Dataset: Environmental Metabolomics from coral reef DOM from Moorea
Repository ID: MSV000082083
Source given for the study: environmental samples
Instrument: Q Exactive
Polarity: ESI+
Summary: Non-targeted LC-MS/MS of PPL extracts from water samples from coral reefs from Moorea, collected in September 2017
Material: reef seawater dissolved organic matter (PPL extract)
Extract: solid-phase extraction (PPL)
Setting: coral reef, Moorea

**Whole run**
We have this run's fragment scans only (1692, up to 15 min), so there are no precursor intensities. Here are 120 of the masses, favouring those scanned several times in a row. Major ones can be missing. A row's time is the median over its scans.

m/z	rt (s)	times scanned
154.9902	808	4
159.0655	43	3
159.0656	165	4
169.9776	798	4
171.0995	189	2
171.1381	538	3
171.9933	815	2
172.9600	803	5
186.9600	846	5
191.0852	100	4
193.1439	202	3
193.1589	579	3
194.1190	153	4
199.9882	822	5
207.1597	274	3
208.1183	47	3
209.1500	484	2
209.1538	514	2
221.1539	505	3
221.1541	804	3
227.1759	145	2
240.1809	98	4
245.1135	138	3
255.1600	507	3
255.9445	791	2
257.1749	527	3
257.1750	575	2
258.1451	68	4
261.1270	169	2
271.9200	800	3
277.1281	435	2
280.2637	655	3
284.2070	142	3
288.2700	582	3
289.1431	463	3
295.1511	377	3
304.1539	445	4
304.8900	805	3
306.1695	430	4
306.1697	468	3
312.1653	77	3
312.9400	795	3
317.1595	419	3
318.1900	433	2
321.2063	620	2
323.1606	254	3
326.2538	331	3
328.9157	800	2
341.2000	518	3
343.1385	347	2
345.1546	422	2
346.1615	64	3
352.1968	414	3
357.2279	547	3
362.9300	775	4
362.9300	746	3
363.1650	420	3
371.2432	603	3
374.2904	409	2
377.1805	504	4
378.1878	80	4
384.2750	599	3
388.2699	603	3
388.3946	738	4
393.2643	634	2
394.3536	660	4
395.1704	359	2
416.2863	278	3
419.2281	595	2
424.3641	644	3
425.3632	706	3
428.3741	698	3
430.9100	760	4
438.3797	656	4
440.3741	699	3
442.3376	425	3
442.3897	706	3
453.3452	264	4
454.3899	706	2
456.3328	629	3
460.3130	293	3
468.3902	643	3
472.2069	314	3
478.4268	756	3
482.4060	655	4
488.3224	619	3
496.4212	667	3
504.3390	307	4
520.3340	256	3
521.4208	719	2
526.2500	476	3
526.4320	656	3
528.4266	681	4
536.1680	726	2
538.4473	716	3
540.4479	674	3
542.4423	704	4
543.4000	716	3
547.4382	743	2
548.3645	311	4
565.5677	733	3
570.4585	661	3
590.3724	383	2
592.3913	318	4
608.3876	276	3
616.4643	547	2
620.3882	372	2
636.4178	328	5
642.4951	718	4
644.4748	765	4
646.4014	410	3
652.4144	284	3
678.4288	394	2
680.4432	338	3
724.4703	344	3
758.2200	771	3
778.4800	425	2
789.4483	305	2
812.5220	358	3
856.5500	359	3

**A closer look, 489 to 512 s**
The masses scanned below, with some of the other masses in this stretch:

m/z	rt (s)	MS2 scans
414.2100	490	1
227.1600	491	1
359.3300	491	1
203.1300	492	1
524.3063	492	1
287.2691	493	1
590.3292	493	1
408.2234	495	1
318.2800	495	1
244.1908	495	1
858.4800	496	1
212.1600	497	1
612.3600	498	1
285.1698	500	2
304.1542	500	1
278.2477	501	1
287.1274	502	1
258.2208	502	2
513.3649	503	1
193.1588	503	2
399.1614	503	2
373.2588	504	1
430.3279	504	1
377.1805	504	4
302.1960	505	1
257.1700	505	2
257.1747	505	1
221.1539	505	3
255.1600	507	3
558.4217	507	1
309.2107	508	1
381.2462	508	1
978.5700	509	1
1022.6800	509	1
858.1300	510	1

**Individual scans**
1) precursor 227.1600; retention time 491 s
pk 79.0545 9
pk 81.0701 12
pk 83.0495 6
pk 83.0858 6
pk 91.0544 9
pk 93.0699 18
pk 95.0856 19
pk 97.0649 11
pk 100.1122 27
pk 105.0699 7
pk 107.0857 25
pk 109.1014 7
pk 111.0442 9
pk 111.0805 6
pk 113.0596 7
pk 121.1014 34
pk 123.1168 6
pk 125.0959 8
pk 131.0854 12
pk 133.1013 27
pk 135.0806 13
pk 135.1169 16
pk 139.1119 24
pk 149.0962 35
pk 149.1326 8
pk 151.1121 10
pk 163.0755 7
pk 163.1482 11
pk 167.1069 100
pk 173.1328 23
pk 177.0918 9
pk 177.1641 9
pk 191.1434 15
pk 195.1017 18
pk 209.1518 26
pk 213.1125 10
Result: No confident formula. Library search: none.

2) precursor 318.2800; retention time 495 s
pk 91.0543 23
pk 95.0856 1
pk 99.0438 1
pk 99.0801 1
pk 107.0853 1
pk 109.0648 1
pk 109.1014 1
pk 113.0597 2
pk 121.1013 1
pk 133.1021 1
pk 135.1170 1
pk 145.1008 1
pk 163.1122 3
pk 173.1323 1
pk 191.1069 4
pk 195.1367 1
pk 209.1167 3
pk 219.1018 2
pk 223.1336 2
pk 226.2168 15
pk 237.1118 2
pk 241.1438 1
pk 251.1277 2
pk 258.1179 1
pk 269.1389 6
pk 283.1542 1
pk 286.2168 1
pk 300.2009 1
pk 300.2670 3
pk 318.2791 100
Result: Composition C21H36NO+; not identified further. A better scan would help confirm this.

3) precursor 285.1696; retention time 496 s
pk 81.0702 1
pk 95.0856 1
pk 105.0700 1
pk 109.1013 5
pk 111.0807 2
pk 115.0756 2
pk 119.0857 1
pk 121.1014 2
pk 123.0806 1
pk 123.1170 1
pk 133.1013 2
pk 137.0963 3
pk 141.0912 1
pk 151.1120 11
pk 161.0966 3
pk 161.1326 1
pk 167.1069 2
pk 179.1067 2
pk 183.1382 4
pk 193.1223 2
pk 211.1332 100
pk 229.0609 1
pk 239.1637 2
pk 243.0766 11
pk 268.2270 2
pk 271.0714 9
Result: Ion C15H25O5+, likely [M+H]+ of C15H24O5; structure open.

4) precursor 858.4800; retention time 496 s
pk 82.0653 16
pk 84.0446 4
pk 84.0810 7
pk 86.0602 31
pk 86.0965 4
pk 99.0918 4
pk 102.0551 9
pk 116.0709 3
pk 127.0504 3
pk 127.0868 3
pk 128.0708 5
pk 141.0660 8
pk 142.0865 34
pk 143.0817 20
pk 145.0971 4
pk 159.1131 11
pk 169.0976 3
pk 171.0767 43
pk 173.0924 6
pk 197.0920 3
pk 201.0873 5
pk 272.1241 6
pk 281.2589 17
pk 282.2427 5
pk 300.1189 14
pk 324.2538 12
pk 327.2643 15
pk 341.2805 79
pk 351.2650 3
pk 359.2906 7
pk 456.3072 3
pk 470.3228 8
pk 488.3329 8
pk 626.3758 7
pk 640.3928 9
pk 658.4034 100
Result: Small ions: 143.0817 C6H11N2O2+, 141.0660 C6H9N2O2+, 102.0551 C4H8NO2+, 86.0602 C4H8NO+, 82.0653 C5H8N+. No confident formula. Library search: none.

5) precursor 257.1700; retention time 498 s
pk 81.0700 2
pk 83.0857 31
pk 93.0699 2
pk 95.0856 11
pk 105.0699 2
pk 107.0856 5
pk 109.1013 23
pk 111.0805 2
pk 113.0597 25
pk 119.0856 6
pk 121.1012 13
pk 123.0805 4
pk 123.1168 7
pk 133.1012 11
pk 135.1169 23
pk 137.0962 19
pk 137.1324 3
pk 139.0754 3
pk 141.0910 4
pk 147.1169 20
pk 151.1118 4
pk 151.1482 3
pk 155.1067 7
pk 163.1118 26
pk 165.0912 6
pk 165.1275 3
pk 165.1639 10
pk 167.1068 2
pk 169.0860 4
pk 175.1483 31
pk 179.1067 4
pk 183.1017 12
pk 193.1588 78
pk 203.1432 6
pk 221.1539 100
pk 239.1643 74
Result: Small ions: 135.1169 C10H15+, 121.1012 C9H13+, 109.1013 C8H13+, 95.0856 C7H11+, 83.0857 C6H11+. No confident formula. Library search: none.

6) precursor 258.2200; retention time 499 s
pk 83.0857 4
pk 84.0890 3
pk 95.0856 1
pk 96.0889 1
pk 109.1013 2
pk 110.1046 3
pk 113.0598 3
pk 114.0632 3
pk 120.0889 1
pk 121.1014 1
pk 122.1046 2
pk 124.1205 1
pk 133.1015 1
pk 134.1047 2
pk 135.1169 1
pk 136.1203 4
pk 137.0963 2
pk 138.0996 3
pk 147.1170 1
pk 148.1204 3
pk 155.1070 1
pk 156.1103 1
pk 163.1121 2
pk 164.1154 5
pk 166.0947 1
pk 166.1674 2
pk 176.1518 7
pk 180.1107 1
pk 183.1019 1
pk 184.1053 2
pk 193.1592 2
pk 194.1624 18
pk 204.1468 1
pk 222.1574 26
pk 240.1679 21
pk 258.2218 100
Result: Small ions: 135.1169 C10H15+, 109.1013 C8H13+, 83.0857 C6H11+. No confident formula. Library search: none.

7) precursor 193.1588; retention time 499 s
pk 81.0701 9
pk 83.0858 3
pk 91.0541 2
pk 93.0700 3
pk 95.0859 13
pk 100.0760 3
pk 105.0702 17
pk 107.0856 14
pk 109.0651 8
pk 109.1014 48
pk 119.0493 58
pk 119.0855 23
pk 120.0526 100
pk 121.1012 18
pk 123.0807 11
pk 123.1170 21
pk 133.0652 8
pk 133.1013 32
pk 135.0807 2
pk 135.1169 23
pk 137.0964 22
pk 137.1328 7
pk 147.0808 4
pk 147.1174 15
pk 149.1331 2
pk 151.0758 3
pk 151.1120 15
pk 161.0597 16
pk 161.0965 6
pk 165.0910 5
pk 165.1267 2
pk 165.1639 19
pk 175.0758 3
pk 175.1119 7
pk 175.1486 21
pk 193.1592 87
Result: Losses from the precursor: H2O to 175.1486, CO to 165.1639, C2H6O to 147.1174, C4H8 to 137.0964. Composition C13H21O+; not identified further.

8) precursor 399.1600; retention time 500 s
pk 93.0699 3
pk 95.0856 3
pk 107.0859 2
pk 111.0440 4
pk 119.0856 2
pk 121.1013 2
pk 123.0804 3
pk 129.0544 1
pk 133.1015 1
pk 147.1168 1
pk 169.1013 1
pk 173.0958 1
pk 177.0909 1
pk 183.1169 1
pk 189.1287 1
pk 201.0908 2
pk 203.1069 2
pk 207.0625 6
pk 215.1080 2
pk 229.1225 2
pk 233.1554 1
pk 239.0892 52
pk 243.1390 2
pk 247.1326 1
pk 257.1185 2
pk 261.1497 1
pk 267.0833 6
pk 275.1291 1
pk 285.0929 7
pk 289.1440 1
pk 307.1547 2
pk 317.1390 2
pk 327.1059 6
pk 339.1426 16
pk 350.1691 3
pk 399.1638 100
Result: Best ion formula, uncertain: C17H28NaO9+. A better scan would help confirm this.

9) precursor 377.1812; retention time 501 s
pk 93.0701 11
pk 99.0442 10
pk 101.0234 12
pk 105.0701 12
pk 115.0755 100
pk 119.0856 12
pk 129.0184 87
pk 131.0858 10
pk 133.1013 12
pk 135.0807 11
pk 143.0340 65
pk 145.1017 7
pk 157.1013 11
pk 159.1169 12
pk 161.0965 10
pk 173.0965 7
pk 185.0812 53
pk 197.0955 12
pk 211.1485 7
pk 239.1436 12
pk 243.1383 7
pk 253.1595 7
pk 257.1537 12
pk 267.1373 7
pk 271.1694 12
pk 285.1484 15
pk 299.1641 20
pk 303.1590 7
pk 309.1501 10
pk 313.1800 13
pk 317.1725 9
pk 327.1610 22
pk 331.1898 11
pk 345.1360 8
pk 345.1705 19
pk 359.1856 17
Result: Tentatively CCCCOC(=O)CC(O)(CC(=O)OCCCC)C(=O)OCC(=O)OC or a related isomer (C17H28O9, [M+H]+).

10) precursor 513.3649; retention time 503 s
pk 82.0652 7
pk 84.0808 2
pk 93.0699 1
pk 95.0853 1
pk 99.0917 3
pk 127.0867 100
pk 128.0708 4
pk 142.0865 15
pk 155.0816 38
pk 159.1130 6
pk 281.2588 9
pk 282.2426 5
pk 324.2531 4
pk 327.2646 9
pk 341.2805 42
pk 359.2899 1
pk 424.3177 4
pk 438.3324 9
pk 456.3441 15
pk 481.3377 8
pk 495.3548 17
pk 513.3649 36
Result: Losses from the precursor: H2O to 495.3548. Ion C26H49N4O6+, likely [M+H]+ of C26H48N4O6; structure open.

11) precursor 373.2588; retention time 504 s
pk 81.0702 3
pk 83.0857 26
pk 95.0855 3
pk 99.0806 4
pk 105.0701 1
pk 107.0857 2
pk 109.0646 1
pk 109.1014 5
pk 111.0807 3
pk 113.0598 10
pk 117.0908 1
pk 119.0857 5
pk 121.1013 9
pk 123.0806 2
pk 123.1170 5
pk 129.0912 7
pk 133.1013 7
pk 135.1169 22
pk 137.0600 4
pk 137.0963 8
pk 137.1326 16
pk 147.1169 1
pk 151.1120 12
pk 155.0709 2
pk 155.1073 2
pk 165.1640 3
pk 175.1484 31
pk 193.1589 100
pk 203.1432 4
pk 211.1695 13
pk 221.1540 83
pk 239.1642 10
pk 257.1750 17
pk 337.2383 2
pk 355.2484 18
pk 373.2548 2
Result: Losses from the precursor: H2O to 355.2484. Ion C20H37O6+, likely [M+H]+ of C20H36O6; structure open.

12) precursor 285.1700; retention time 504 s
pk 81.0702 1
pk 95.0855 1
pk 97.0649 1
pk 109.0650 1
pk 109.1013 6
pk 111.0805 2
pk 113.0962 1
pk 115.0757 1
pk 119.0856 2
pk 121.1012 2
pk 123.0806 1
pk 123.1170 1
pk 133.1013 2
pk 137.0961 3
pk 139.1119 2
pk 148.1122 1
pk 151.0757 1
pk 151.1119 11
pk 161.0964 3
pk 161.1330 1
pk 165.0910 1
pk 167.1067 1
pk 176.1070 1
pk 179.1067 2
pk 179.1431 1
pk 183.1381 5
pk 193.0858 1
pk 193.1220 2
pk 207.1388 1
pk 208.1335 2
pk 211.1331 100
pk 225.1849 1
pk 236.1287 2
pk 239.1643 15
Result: Losses from the precursor: CH2O2 to 239.1643. Ion C15H25O5+, likely [M+H]+ of C15H24O5; structure open.

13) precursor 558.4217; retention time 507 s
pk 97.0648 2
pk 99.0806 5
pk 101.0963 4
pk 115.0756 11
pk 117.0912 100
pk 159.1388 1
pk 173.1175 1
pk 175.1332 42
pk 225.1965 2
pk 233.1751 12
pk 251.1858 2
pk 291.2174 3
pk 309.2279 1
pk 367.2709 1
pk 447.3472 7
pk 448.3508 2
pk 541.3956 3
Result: [M+NH4]+ of C27H56O10; best candidate, uncertain: PPG (9), CC(O)COC(C)COC(C)COC(C)COC(C)COC(C)COC(C)COC(C)COC(C)CO. Likely class: Organooxygen compounds.
Possible structures for C27H56O10 [M+NH4]+ (probability):
  PPG (9), CC(O)COC(C)COC(C)COC(C)COC(C)COC(C)COC(C)COC(C)COC(C)CO (67%)
  none of these (33%)

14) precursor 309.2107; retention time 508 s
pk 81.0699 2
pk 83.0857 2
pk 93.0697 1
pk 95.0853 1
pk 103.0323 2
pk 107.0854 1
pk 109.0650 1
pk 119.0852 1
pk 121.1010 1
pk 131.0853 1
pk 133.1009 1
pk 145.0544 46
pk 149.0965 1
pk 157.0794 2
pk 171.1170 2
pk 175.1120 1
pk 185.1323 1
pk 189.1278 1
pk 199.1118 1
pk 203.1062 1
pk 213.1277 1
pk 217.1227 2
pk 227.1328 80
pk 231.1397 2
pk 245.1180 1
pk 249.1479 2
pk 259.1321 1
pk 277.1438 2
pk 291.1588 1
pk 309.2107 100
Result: Best ion formula, uncertain: C16H29N4S+.
Possible structures for C16H28N4S [M+H]+ (probability):
  CN(C)c1nsc(N(C2CCCCC2)C2CCCCC2)n1 (in silico) (14%)
  none of these (86%)

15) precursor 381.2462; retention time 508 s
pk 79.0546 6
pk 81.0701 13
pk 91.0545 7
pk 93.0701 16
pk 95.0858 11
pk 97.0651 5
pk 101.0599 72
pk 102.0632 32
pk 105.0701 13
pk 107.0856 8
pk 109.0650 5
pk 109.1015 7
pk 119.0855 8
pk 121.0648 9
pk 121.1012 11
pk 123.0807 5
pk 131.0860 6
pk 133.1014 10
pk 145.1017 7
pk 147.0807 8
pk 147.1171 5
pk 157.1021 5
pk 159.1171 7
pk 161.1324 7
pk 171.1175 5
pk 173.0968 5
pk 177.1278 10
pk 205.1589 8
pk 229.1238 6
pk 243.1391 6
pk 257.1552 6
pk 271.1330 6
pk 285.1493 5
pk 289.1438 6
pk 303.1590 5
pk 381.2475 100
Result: Best ion formula, uncertain: C18H37O8+. This spectrum alone may not be enough to confirm it.
Possible structures for C18H36O8 [M+H]+ (probability):
  CC(O)COC(C)COC(C)COC(C)COC(C)COC(C)C(=O)O (in silico) (10%)
  none of these (90%)

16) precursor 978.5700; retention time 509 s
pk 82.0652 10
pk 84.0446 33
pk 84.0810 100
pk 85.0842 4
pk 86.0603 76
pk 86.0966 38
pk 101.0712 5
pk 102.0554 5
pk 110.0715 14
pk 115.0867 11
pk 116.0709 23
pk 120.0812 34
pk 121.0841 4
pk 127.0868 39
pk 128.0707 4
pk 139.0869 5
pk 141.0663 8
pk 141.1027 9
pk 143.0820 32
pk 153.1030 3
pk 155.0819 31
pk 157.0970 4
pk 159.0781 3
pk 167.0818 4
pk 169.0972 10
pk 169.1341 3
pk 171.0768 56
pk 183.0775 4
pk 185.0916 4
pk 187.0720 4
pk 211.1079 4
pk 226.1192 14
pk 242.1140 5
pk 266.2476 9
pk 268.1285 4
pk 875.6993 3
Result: Small ions: 120.0812 C8H10N+, 86.0966 C5H12N+, 86.0603 C4H8NO+, 84.0810 C5H10N+, 84.0446 C4H6NO+. No confident formula. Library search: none.

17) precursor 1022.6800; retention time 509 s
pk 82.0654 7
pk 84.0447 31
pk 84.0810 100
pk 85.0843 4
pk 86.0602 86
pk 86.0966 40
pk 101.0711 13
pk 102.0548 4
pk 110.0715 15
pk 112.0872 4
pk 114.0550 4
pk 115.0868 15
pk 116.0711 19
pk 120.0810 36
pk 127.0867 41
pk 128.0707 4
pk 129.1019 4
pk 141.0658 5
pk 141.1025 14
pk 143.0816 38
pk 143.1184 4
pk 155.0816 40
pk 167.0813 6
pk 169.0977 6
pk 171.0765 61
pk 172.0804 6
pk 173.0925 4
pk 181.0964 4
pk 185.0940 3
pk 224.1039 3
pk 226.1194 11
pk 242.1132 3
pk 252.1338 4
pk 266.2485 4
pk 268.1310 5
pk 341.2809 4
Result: Small ions: 171.0765 C7H11N2O3+, 143.0816 C6H11N2O2+, 86.0966 C5H12N+, 86.0602 C4H8NO+, 84.0810 C5H10N+. No confident formula. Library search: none.

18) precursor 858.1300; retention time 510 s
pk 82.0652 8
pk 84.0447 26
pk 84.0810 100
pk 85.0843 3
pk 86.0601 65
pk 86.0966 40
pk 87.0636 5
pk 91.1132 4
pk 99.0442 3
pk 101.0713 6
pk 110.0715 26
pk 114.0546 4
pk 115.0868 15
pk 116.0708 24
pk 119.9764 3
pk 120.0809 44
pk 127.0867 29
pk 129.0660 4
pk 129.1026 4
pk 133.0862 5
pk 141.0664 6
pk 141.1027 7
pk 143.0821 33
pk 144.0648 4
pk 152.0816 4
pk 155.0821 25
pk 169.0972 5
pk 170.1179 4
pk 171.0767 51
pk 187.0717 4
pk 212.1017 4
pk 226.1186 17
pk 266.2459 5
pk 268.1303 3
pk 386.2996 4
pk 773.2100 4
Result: Small ions: 120.0809 C8H10N+, 86.0966 C5H12N+, 86.0601 C4H8NO+, 84.0810 C5H10N+, 84.0447 C4H6NO+. No confident formula. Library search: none.

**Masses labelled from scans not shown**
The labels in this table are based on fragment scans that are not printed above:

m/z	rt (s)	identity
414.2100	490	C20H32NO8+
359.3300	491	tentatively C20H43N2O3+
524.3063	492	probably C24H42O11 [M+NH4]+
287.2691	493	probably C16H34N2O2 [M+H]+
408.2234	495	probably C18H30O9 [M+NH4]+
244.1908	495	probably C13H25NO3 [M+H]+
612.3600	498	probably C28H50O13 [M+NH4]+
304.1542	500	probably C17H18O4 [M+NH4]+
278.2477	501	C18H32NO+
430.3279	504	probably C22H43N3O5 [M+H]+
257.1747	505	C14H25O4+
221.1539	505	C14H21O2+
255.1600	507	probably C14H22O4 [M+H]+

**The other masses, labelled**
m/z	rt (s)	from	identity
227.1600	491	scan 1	no label
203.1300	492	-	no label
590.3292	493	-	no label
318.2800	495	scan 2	probably C21H36NO+
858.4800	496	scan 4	no label
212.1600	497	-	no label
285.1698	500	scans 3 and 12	probably C15H24O5 [M+H]+
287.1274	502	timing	probably [M+H]+ of the molecule that gives 304.1542 (C17H18O4)
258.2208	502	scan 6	no label
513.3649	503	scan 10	probably C26H48N4O6 [M+H]+
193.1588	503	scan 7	C13H21O+
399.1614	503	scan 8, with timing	probably [M+Na]+ of the molecule that gives 377.1805 (tentatively CCCCOC(=O)CC(O)(CC(=O)OCCCC)C(=O)OCC(=O)OC or an isomer)
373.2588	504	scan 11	probably C20H36O6 [M+H]+
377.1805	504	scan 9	tentatively CCCCOC(=O)CC(O)(CC(=O)OCCCC)C(=O)OCC(=O)OC or an isomer, C17H28O9 [M+H]+
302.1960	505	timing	probably [M+NH4]+ of the molecule that gives 285.1698 (C15H24O5)
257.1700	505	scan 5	no label
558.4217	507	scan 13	tentatively PPG (9), C27H56O10 [M+NH4]+, usually a lab contaminant
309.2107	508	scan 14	tentatively C16H29N4S+
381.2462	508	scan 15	tentatively C18H37O8+
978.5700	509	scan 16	no label
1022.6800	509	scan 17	no label
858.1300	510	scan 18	no label

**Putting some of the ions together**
- At 500 s, 2 masses probably come from one molecule, C15H24O5: 285.1698 [M+H]+ and 302.1960 [M+NH4]+.
- At 500 s, 2 masses probably come from one molecule, C17H18O4: 304.1542 [M+NH4]+ and 287.1274 [M+H]+.
- At 504 s, 2 masses probably come from one molecule, tentatively CCCCOC(=O)CC(O)(CC(=O)OCCCC)C(=O)OCC(=O)OC or an isomer (C17H28O9): 377.1805 [M+H]+ and 399.1614 [M+Na]+.